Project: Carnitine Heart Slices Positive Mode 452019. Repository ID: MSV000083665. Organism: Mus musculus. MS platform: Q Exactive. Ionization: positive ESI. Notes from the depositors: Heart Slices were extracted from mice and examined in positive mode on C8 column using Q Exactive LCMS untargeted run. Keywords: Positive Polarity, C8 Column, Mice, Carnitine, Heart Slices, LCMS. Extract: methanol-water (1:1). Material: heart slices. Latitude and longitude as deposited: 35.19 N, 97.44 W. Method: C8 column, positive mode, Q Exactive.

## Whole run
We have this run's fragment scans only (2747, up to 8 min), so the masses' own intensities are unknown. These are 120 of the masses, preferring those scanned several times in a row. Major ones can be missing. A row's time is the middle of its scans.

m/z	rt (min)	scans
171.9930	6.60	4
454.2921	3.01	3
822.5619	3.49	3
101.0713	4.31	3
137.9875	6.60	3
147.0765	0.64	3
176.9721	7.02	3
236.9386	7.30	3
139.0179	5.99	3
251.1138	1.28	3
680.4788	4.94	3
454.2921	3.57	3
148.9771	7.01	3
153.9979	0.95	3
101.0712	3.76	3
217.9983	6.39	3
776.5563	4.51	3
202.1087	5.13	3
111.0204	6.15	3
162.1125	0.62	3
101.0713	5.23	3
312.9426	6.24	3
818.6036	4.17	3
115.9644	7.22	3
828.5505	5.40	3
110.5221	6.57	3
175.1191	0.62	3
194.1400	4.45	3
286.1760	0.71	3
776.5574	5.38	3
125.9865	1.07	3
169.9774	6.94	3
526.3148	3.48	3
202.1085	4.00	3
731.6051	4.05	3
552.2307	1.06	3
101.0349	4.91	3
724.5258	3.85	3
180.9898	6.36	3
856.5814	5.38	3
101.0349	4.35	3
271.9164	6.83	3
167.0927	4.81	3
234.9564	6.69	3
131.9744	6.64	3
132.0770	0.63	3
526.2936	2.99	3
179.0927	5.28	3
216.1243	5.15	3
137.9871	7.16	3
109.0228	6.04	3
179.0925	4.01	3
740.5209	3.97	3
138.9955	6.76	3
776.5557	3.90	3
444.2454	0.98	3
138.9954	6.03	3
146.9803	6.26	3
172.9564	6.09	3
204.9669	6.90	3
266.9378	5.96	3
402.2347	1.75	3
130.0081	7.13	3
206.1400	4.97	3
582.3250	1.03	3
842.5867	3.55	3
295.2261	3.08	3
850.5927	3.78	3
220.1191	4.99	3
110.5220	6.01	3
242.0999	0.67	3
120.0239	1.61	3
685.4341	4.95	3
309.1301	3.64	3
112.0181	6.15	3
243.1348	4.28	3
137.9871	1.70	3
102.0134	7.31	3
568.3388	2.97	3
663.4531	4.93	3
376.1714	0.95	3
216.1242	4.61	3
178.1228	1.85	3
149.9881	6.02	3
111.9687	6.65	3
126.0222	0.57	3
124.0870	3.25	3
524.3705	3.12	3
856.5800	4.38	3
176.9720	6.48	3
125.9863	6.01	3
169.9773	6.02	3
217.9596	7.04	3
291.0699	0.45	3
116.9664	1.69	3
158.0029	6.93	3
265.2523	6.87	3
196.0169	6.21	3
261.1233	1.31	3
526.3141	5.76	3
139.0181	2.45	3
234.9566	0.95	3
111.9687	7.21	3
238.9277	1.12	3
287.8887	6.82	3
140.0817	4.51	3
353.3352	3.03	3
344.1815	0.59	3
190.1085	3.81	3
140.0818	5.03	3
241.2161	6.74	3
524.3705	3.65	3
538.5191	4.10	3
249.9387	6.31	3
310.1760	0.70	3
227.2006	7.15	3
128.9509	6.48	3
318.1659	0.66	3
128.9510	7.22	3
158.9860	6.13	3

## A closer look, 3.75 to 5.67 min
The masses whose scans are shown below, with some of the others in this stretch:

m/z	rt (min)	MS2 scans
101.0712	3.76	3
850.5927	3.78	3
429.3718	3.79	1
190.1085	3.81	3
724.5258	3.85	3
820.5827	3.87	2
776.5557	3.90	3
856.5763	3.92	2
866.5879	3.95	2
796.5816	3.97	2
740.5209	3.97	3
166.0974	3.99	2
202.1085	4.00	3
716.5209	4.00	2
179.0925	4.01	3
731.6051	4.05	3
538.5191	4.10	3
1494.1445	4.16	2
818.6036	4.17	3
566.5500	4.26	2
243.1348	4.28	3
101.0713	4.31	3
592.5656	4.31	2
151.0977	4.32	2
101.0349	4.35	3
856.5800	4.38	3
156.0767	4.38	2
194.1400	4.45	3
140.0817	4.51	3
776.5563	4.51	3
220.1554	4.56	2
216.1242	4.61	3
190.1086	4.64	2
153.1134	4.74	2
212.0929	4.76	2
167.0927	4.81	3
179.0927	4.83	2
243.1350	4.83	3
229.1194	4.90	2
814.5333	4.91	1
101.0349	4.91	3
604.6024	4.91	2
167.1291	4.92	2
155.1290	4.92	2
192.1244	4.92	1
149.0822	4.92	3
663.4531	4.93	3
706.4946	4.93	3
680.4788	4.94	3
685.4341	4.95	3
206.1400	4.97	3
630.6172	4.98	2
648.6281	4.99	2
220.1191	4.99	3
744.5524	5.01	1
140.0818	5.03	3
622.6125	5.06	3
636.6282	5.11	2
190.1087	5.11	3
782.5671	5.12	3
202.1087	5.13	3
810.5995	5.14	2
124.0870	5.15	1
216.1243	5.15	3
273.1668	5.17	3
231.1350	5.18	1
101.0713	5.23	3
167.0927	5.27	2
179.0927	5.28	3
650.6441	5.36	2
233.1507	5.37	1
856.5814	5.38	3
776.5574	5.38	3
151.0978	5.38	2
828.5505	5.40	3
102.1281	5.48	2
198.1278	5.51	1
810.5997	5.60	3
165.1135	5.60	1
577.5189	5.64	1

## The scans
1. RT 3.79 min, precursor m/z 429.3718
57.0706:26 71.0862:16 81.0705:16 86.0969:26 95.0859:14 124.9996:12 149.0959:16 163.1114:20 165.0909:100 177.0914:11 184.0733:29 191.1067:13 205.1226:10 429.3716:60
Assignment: Precursor ion composition C29H49O2+; no structure assigned.
Peak assignments: 57.0706 C4H9+; 71.0862 C5H11+; 81.0705 C6H9+; 95.0859 C7H11+; 149.0959 C10H13O+; 163.1114 C11H15O+; 165.0909 C10H13O2+; 177.0914 C11H13O2+; 191.1067 C12H15O2+; 205.1226 C13H17O2+; 429.3716 precursor

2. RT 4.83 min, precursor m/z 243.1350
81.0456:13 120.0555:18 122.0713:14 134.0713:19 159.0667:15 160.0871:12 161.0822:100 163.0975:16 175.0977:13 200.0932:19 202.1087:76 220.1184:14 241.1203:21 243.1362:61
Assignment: The ion is C12H15N6+. Another ion of the same compound would help confirm this. Estimated probability 0.97.
Peak assignments: 81.0456 C4H5N2+; 120.0555 C6H6N3+; 122.0713 C6H8N3+; 134.0713 C7H8N3+; 159.0667 C8H7N4+ loss of C4H8N2; 160.0871 C9H10N3+ loss of C3H5N3; 161.0822 C8H9N4+ loss of C4H6N2; 163.0975 C8H11N4+ loss of C4H4N2; 175.0977 C9H11N4+ loss of C3H4N2; 200.0932 C10H10N5+ loss of C2H5N; 202.1087 C10H12N5+ loss of C2H3N; 243.1362 precursor

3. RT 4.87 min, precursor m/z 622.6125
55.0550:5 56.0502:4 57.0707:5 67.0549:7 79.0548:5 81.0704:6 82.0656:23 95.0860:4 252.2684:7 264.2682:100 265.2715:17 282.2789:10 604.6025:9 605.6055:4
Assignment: [M+H]+ of Cer 18:1;O2/22:0, C40H79NO3 (rule-based lipid annotation).
Peak assignments: 55.0550 C4H7+; 56.0502 C3H6N+; 57.0707 C4H9+; 67.0549 C5H7+; 79.0548 C6H7+; 81.0704 C6H9+; 82.0656 C5H8N+; 95.0860 C7H11+; 252.2684 C17H34N+; 264.2682 C18H34N+; 282.2789 C18H36NO+; 604.6025 C40H78NO2+ loss of H2O

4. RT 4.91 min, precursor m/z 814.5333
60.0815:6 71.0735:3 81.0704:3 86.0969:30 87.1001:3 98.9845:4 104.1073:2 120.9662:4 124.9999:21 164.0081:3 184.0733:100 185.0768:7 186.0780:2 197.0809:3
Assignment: The ion is C45H78NNaO8P+. Estimated probability 0.91. Class: Glycerophospholipids. Another ion of the same compound would help confirm this.
Peak assignments: 60.0815 C3H10N+; 86.0969 C5H12N+

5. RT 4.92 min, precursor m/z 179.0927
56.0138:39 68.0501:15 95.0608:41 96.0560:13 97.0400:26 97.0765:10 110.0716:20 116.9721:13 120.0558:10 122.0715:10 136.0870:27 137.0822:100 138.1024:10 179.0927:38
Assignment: The ion is C8H11N4O+. Estimated probability 0.98.
Peak assignments: 56.0138 C2H2NO+; 68.0501 C4H6N+; 95.0608 C5H7N2+ loss of C3H4N2O; 96.0560 C4H6N3+ loss of C4H5NO; 97.0400 C4H5N2O+ loss of C4H6N2; 97.0765 C5H9N2+ loss of C3H2N2O; 110.0716 C5H8N3+ loss of C3H3NO; 120.0558 C6H6N3+ loss of C2H5NO; 122.0715 C6H8N3+ loss of C2H3NO; 136.0870 C7H10N3+ loss of HNCO; 137.0822 C6H9N4+ loss of C2H2O; 179.0927 precursor

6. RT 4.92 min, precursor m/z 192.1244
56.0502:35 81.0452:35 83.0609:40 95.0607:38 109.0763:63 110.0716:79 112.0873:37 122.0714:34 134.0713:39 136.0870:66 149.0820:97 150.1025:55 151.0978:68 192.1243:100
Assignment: Tentative composition C9H14N5+. Estimated probability 0.88.
Peak assignments: 56.0502 C3H6N+; 81.0452 C4H5N2+; 83.0609 C4H7N2+; 95.0607 C5H7N2+ loss of C4H7N3; 109.0763 C6H9N2+ loss of C3H5N3; 110.0716 C5H8N3+ loss of C4H6N2; 112.0873 C5H10N3+ loss of C4H4N2; 122.0714 C6H8N3+ loss of C3H6N2; 134.0713 C7H8N3+ loss of C2H6N2; 136.0870 C7H10N3+ loss of C2H4N2; 149.0820 C7H9N4+ loss of C2H5N; 150.1025 C8H12N3+ loss of CH2N2; 151.0978 C7H11N4+ loss of C2H3N; 192.1243 precursor

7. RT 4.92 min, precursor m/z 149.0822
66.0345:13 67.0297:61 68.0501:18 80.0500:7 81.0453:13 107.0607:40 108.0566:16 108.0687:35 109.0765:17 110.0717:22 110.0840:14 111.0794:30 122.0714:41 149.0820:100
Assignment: The ion is C7H9N4+. Estimated probability 0.99.
Peak assignments: 66.0345 C4H4N+ loss of C3H5N3; 67.0297 C3H3N2+ loss of C4H6N2; 68.0501 C4H6N+ loss of C3H3N3; 80.0500 C5H6N+ loss of C2H3N3; 81.0453 C4H5N2+ loss of C3H4N2; 107.0607 C6H7N2+ loss of CH2N2; 108.0566 C5H6N3+ loss of C2H3N; 108.0687 C6H8N2+•; 109.0765 C6H9N2+ loss of CN2; 110.0717 C5H8N3+ loss of C2HN; 122.0714 C6H8N3+ loss of HCN

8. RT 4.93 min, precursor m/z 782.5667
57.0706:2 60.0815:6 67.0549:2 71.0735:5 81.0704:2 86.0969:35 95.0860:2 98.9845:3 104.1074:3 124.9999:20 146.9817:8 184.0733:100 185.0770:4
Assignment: The ion is C42H82NNaO8P+. Estimated probability 0.95. Class: Glycerophospholipids.
Peak assignments: 60.0815 C3H10N+; 86.0969 C5H12N+; 146.9817 C2H5NaO4P+

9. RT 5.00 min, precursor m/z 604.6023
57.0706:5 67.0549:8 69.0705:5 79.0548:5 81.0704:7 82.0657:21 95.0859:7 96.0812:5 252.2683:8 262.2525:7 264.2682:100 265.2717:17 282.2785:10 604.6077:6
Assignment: The fragments point to ceramide: Cer 18:1;O2/22:0, C40H79NO3, [M+H-H2O]+. Double-bond positions are not determined.
Peak assignments: 57.0706 C4H9+; 67.0549 C5H7+; 69.0705 C5H9+; 79.0548 C6H7+; 81.0704 C6H9+; 82.0657 C5H8N+; 95.0859 C7H11+; 96.0812 C6H10N+; 252.2683 C17H34N+; 262.2525 C18H32N+; 264.2682 C18H34N+; 604.6077 precursor

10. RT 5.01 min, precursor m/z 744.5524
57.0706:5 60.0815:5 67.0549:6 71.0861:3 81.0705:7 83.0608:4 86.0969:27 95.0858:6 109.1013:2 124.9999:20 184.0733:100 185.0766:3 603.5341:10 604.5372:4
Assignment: The ion is C41H79NO8P+. Estimated probability 0.99. Class: Glycerophospholipids.
Peak assignments: 57.0706 C4H9+; 60.0815 C3H10N+; 67.0549 C5H7+; 81.0705 C6H9+; 86.0969 C5H12N+; 95.0858 C7H11+; 124.9999 C2H6O4P+; 184.0733 C5H15NO4P+; 603.5341 C39H71O4+

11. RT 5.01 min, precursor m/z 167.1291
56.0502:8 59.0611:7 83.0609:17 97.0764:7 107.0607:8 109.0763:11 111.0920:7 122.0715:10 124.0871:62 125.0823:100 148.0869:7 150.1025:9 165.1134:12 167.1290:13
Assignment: The ion is C8H15N4+. Estimated probability 1.00.
Peak assignments: 56.0502 C3H6N+; 59.0611 C2H7N2+; 83.0609 C4H7N2+ loss of C4H8N2; 97.0764 C5H9N2+ loss of C3H6N2; 107.0607 C6H7N2+ loss of C2H8N2; 109.0763 C6H9N2+ loss of C2H6N2; 111.0920 C6H11N2+ loss of C2H4N2; 122.0715 C6H8N3+ loss of C2H7N; 124.0871 C6H10N3+ loss of C2H5N; 125.0823 C5H9N4+ loss of C3H6; 150.1025 C8H12N3+ loss of NH3; 167.1290 precursor

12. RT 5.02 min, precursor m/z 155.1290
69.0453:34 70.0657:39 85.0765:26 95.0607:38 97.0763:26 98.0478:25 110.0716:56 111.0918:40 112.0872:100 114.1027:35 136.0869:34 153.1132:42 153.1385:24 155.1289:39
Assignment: The ion is C7H15N4+. Estimated probability 0.99.
Peak assignments: 69.0453 C3H5N2+ loss of C4H10N2; 70.0657 C4H8N+ loss of C3H7N3; 85.0765 C4H9N2+ loss of C3H6N2; 95.0607 C5H7N2+ loss of C2H8N2; 97.0763 C5H9N2+ loss of C2H6N2; 110.0716 C5H8N3+ loss of C2H7N; 111.0918 C6H11N2+ loss of CH4N2; 112.0872 C5H10N3+ loss of C2H5N; 114.1027 C5H12N3+ loss of C2H3N; 155.1289 precursor

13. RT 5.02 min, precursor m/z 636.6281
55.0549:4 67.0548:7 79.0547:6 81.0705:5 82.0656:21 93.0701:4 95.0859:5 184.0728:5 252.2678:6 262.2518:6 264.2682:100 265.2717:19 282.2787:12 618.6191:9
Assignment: Cer 18:1;O2/23:0, C41H81NO3, [M+H]+; ceramide by its class-specific fragments. Double-bond positions are not determined.
Peak assignments: 55.0549 C4H7+; 67.0548 C5H7+; 79.0547 C6H7+; 81.0705 C6H9+; 82.0656 C5H8N+; 93.0701 C7H9+; 95.0859 C7H11+; 264.2682 C18H34N+; 282.2787 C18H36NO+; 618.6191 C41H80NO2+ loss of H2O

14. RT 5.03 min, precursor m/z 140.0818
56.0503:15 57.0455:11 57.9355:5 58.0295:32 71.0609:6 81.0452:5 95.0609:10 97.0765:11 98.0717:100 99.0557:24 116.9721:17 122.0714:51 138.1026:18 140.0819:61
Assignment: Likely formula C6H9N3O ([M+H]+, ion C6H10N3O+). Estimated probability 0.86.
Peak assignments: 56.0503 C3H6N+ loss of C3H4N2O; 57.0455 C2H5N2+ loss of C4H5NO; 58.0295 C2H4NO+ loss of C4H6N2; 71.0609 C3H7N2+ loss of C3H3NO; 81.0452 C4H5N2+ loss of C2H5NO; 95.0609 C5H7N2+ loss of CH3NO; 97.0765 C5H9N2+ loss of HNCO; 98.0717 C4H8N3+ loss of C2H2O; 99.0557 C4H7N2O+ loss of C2H3N; 122.0714 C6H8N3+ loss of H2O; 140.0819 precursor

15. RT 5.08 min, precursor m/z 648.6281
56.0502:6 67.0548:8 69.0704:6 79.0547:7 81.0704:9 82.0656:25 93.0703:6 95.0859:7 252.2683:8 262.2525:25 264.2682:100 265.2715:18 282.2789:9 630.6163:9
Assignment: Level 3: Cer 18:1;O2/24:1 | C42H81NO3 | [M+H]+.
Peak assignments: 56.0502 C3H6N+; 67.0548 C5H7+; 69.0704 C5H9+; 79.0547 C6H7+; 81.0704 C6H9+; 82.0656 C5H8N+; 93.0703 C7H9+; 95.0859 C7H11+; 252.2683 C17H34N+; 262.2525 C18H32N+; 264.2682 C18H34N+; 282.2789 C18H36NO+

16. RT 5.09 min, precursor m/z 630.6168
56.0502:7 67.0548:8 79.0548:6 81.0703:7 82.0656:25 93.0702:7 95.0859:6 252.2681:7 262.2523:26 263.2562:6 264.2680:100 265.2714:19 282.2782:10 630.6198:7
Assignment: Elutes with scan 15, and the two masses fit one molecule, C42H81NO3, as [M+H]+ there and [M+H-H2O]+ here. The fragments point to ceramide: Cer 18:1;O2/24:1, C42H81NO3, [M+H-H2O]+.
Peak assignments: 56.0502 C3H6N+; 67.0548 C5H7+; 79.0548 C6H7+; 81.0703 C6H9+; 82.0656 C5H8N+; 93.0702 C7H9+; 95.0859 C7H11+; 252.2681 C17H34N+; 630.6198 precursor

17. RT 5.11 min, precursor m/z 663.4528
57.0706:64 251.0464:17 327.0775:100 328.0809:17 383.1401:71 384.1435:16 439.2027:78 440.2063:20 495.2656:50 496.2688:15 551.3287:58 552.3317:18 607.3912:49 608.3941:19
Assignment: Formula C42H63O4P, ion [M+H]+. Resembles Tris(2,4-di-tert-butylphenyl)phosphate (CC(C)(C)c1ccc(OP(=O)(Oc2ccc(C(C)(C)C)cc2C(C)(C)C)Oc2ccc(C(C)(C)C)cc2C(C)(C)C)c(C(C)(C)C)c1) but not peak for peak; possibly an isomer. Belongs to Organic acids and derivatives > Organic phosphoric acids and derivatives.
Peak assignments: 327.0775 C18H16O4P+; 383.1401 C22H24O4P+; 439.2027 C26H32O4P+; 495.2656 C30H40O4P+; 551.3287 C34H48O4P+; 607.3912 C38H56O4P+ loss of C4H8

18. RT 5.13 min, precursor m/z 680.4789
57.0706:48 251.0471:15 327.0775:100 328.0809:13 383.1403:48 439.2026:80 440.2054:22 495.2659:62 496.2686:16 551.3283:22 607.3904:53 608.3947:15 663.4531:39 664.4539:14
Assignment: Elutes with scan 17, and the two masses fit one molecule, C42H63O4P, as [M+H]+ there and [M+NH4]+ here. [M+NH4]+ of C42H63O4P, probably Tris(2,4-di-tert-butylphenyl)phosphate, CC(C)(C)c1ccc(OP(=O)(Oc2ccc(C(C)(C)C)cc2C(C)(C)C)Oc2ccc(C(C)(C)C)cc2C(C)(C)C)c(C(C)(C)C)c1. Estimated probability 0.72. Class: Organic phosphoric acids and derivatives.
Peak assignments: 57.0706 C4H9+ from *C(C)(C)C; 251.0471 C12H12O4P+; 327.0775 C18H16O4P+; 383.1403 C22H24O4P+; 439.2026 C26H32O4P+; 495.2659 C30H40O4P+; 551.3283 C34H48O4P+; 607.3904 C38H56O4P+ loss of C4H11N; 663.4531 C42H64O4P+ loss of NH3
Ranked candidates for C42H63O4P [M+NH4]+: Tris(2,4-di-tert-butylphenyl)phosphate, CC(C)(C)c1ccc(OP(=O)(Oc2ccc(C(C)(C)C)cc2C(C)(C)C)Oc2ccc(C(C)(C)C)cc2C(C)(C)C)c(C(C)(C)C)c1, p=72%; something else, p=28%

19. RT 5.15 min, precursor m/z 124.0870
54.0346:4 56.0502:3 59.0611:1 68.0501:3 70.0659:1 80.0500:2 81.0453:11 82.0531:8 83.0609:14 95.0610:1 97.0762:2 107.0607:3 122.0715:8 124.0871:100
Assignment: The ion is C6H10N3+. Estimated probability 1.00.
Peak assignments: 54.0346 C3H4N+ loss of C3H6N2; 56.0502 C3H6N+ loss of C3H4N2; 59.0611 C2H7N2+ loss of C4H3N; 68.0501 C4H6N+ loss of C2H4N2; 70.0659 C4H8N+ loss of C2H2N2; 80.0500 C5H6N+ loss of CH4N2; 81.0453 C4H5N2+ loss of C2H5N; 83.0609 C4H7N2+ loss of C2H3N; 95.0610 C5H7N2+ loss of CH3N; 97.0762 C5H9N2+ loss of HCN; 107.0607 C6H7N2+ loss of NH3; 124.0871 precursor

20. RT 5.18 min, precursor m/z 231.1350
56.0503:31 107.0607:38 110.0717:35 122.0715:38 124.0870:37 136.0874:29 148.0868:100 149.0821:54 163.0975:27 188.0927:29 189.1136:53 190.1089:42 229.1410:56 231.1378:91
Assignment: The ion is C11H15N6+. Another ion of the same compound would help confirm this. Estimated probability 0.95.
Peak assignments: 56.0503 C3H6N+; 107.0607 C6H7N2+; 110.0717 C5H8N3+; 122.0715 C6H8N3+; 124.0870 C6H10N3+; 136.0874 C7H10N3+ loss of C4H5N3; 148.0868 C8H10N3+ loss of C3H5N3; 149.0821 C7H9N4+ loss of C4H6N2; 163.0975 C8H11N4+ loss of C3H4N2; 188.0927 C9H10N5+ loss of C2H5N; 189.1136 C10H13N4+ loss of CH2N2; 190.1089 C9H12N5+ loss of C2H3N; 231.1378 precursor

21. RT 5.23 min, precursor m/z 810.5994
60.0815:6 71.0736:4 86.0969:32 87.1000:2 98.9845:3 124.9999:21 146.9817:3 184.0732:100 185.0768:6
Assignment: Likely formula C46H84NO8P ([M+H]+, ion C46H85NO8P+). Estimated probability 0.94. Class: Glycerophospholipids.
Peak assignments: 60.0815 C3H10N+; 86.0969 C5H12N+; 124.9999 C2H6O4P+; 184.0732 C5H15NO4P+

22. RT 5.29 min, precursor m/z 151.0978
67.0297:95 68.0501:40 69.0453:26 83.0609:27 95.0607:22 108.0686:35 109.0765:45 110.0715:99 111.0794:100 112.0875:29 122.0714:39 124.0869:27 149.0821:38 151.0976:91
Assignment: The ion is C7H11N4+. Estimated probability 0.91.
Peak assignments: 67.0297 C3H3N2+ loss of C4H8N2; 68.0501 C4H6N+ loss of C3H5N3; 69.0453 C3H5N2+ loss of C4H6N2; 83.0609 C4H7N2+ loss of C3H4N2; 95.0607 C5H7N2+ loss of C2H4N2; 108.0686 C6H8N2+•; 109.0765 C6H9N2+ loss of CH2N2; 110.0715 C5H8N3+ loss of C2H3N; 112.0875 C5H10N3+ loss of C2HN; 122.0714 C6H8N3+ loss of CH3N; 124.0869 C6H10N3+ loss of HCN; 151.0976 precursor

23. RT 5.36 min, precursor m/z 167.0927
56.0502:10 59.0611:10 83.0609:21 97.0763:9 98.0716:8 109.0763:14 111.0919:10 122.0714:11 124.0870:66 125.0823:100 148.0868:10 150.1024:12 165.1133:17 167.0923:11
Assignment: Likely formula C7H10N4O ([M+H]+, ion C7H11N4O+). Estimated probability 0.90. Class: Organonitrogen compounds.
Peak assignments: 56.0502 C3H6N+; 59.0611 C2H7N2+; 83.0609 C4H7N2+ loss of C3H4N2O; 97.0763 C5H9N2+ loss of C2H2N2O; 98.0716 C4H8N3+ loss of C3H3NO; 109.0763 C6H9N2+ loss of CH2N2O; 111.0919 C6H11N2+ loss of CN2O; 122.0714 C6H8N3+ loss of CH3NO; 124.0870 C6H10N3+ loss of HNCO; 125.0823 C5H9N4+ loss of C2H2O; 167.0923 precursor
Ranked candidates for C7H10N4O [M+H]+: CC(=O)Nc1nc(C)nc(C)n1 (in silico), p=6%; CC(=O)Nc1nnc(C)c(C)n1 (in silico), p=5%; N-[6-(methylamino)pyrimidin-4-yl]acetamide, CNc1cc(NC(C)=O)ncn1, p=4%; something else, p=85%

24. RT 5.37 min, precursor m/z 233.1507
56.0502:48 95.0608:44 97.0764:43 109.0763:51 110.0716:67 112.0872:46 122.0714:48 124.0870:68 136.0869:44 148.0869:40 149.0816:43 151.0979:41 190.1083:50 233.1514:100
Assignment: The ion is C11H17N6+. Another ion of the same compound would help confirm this. Estimated probability 0.94.
Peak assignments: 56.0502 C3H6N+; 95.0608 C5H7N2+; 97.0764 C5H9N2+; 109.0763 C6H9N2+; 110.0716 C5H8N3+; 112.0872 C5H10N3+; 122.0714 C6H8N3+; 124.0870 C6H10N3+; 136.0869 C7H10N3+ loss of C4H7N3; 148.0869 C8H10N3+ loss of C3H7N3; 151.0979 C7H11N4+ loss of C4H6N2; 190.1083 C9H12N5+ loss of C2H5N; 233.1514 precursor

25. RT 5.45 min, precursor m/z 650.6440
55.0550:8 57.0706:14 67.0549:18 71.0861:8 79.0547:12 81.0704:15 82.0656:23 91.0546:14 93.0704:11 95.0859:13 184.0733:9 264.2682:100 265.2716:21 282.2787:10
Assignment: Cer 18:1;O2/24:0, C42H83NO3, [M+H]+; ceramide by its class-specific fragments.
Peak assignments: 55.0550 C4H7+; 57.0706 C4H9+; 67.0549 C5H7+; 71.0861 C5H11+; 79.0547 C6H7+; 81.0704 C6H9+; 82.0656 C5H8N+; 91.0546 C7H7+; 93.0704 C7H9+; 95.0859 C7H11+; 264.2682 C18H34N+; 282.2787 C18H36NO+

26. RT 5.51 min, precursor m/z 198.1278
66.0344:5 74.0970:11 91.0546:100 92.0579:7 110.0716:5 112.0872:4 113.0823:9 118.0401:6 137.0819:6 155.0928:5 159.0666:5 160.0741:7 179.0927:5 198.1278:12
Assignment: The ion is C14H16N+. Estimated probability 1.00.
Peak assignments: 66.0344 C4H4N+; 91.0546 C7H7+; 198.1278 precursor

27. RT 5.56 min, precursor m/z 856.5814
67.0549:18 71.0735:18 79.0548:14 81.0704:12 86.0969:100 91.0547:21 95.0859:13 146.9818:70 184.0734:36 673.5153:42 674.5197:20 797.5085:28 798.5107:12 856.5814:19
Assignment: Likely formula C48H84NO8P ([M+Na]+, ion C48H84NNaO8P+). Estimated probability 0.90. Class: Glycerophospholipids.
Peak assignments: 67.0549 C5H7+; 79.0548 C6H7+; 81.0704 C6H9+; 86.0969 C5H12N+; 91.0547 C7H7+; 95.0859 C7H11+; 146.9818 C2H5NaO4P+; 797.5085 C45H75NaO8P+ loss of C3H9N; 856.5814 precursor

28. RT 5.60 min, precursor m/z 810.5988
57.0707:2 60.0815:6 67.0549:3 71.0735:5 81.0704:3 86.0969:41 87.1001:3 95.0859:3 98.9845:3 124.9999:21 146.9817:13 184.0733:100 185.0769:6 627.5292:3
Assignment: Likely formula C46H84NO8P ([M+H]+, ion C46H85NO8P+). Estimated probability 0.94. Class: Glycerophospholipids.
Peak assignments: 60.0815 C3H10N+; 86.0969 C5H12N+; 124.9999 C2H6O4P+; 184.0733 C5H15NO4P+

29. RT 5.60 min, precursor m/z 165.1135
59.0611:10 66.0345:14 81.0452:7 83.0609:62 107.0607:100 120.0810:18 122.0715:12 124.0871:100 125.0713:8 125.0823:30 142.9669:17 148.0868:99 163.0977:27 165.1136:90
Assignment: The ion is C8H13N4+. Estimated probability 1.00.
Peak assignments: 59.0611 C2H7N2+; 66.0345 C4H4N+ loss of C4H9N3; 81.0452 C4H5N2+ loss of C4H8N2; 83.0609 C4H7N2+ loss of C4H6N2; 107.0607 C6H7N2+ loss of C2H6N2; 122.0715 C6H8N3+ loss of C2H5N; 124.0871 C6H10N3+ loss of C2H3N; 125.0823 C5H9N4+ loss of C3H4; 148.0868 C8H10N3+ loss of NH3; 165.1136 precursor

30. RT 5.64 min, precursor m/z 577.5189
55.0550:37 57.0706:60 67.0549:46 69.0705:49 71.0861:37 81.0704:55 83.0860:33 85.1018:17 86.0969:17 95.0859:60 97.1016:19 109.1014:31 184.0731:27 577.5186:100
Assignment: Precursor ion composition C37H69O4+; no structure assigned.
Peak assignments: 55.0550 C4H7+; 57.0706 C4H9+; 67.0549 C5H7+; 69.0705 C5H9+; 71.0861 C5H11+; 81.0704 C6H9+; 83.0860 C6H11+; 85.1018 C6H13+; 95.0859 C7H11+; 97.1016 C7H13+; 109.1014 C8H13+; 577.5186 precursor

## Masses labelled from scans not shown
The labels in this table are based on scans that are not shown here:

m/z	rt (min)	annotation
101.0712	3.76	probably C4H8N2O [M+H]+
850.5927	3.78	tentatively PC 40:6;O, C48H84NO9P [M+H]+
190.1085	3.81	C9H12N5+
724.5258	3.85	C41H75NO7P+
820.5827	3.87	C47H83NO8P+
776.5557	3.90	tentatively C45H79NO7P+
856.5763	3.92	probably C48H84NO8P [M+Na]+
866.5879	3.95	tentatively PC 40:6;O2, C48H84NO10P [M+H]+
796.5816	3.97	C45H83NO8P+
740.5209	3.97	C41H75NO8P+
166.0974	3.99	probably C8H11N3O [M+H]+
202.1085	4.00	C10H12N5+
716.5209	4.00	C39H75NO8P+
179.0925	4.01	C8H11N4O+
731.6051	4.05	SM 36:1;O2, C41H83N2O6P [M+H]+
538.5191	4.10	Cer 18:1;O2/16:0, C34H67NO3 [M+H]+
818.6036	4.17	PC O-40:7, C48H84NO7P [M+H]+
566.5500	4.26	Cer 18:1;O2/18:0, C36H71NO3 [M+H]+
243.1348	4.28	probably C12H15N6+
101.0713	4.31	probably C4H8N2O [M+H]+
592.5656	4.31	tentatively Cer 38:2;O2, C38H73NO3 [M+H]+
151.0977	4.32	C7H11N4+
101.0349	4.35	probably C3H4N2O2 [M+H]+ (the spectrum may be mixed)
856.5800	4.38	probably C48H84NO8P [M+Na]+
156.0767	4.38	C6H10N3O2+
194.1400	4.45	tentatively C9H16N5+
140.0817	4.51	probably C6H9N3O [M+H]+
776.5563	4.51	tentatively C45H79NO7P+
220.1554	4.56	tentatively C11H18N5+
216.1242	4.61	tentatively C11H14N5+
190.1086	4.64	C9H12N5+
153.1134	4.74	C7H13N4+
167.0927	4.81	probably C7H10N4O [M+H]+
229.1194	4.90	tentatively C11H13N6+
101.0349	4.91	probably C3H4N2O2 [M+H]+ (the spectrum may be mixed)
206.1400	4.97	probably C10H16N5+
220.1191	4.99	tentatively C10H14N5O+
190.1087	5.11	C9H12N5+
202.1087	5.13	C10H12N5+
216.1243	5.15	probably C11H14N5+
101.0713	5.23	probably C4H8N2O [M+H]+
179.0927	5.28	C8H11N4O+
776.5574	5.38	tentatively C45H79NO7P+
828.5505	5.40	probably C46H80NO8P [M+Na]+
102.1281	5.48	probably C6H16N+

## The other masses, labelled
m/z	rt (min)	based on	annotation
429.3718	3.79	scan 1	C29H49O2+
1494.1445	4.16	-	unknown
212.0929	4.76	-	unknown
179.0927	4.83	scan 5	C8H11N4O+
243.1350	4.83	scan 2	probably C12H15N6+
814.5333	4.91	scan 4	probably C45H78NNaO8P+
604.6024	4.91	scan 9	Cer 18:1;O2/22:0, C40H79NO3 [M+H-H2O]+
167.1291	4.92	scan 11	C8H15N4+
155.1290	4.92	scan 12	C7H15N4+
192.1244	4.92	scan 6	tentatively C9H14N5+
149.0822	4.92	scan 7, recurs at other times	C7H9N4+ (perhaps background, or a peak's tail)
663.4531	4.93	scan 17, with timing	probably [M+H]+ of the molecule that gives 680.4788 (likely Tris(2,4-di-tert-butylphenyl)phosphate), usually a lab contaminant
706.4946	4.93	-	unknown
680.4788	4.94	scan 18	likely Tris(2,4-di-tert-butylphenyl)phosphate, C42H63O4P [M+NH4]+, usually a lab contaminant
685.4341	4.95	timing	probably [M+Na]+ of the molecule that gives 680.4788 (likely Tris(2,4-di-tert-butylphenyl)phosphate), usually a lab contaminant
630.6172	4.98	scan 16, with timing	probably [M+H-H2O]+ of the molecule that gives 648.6281 (Cer 18:1;O2/24:1)
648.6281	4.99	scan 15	Cer 18:1;O2/24:1, C42H81NO3 [M+H]+
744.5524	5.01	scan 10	C41H79NO8P+
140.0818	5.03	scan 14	probably C6H9N3O [M+H]+
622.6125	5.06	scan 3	Cer 18:1;O2/22:0, C40H79NO3 [M+H]+
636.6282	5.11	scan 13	Cer 18:1;O2/23:0, C41H81NO3 [M+H]+
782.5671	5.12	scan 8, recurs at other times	C42H82NNaO8P+ (perhaps background, or a peak's tail)
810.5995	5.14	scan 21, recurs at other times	probably C46H84NO8P [M+H]+ (perhaps background, or a peak's tail)
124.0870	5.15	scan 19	C6H10N3+
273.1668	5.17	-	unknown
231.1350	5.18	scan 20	probably C11H15N6+
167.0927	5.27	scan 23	probably C7H10N4O [M+H]+
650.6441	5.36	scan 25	Cer 18:1;O2/24:0, C42H83NO3 [M+H]+
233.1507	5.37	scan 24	probably C11H17N6+
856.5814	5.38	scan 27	probably C48H84NO8P [M+Na]+
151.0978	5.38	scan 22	C7H11N4+
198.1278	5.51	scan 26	C14H16N+
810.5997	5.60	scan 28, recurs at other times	probably C46H84NO8P [M+H]+ (perhaps background, or a peak's tail)
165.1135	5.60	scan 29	C8H13N4+
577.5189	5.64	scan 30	C37H69O4+

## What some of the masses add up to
- At 4.94 min, 3 masses probably come from one molecule, likely Tris(2,4-di-tert-butylphenyl)phosphate (C42H63O4P), usually a lab contaminant: 680.4788 [M+NH4]+, 663.4531 [M+H]+ and 685.4341 [M+Na]+.
- At 4.99 min, 2 masses probably come from one molecule, Cer 18:1;O2/24:1 (C42H81NO3): 648.6281 [M+H]+ and 630.6172 [M+H-H2O]+.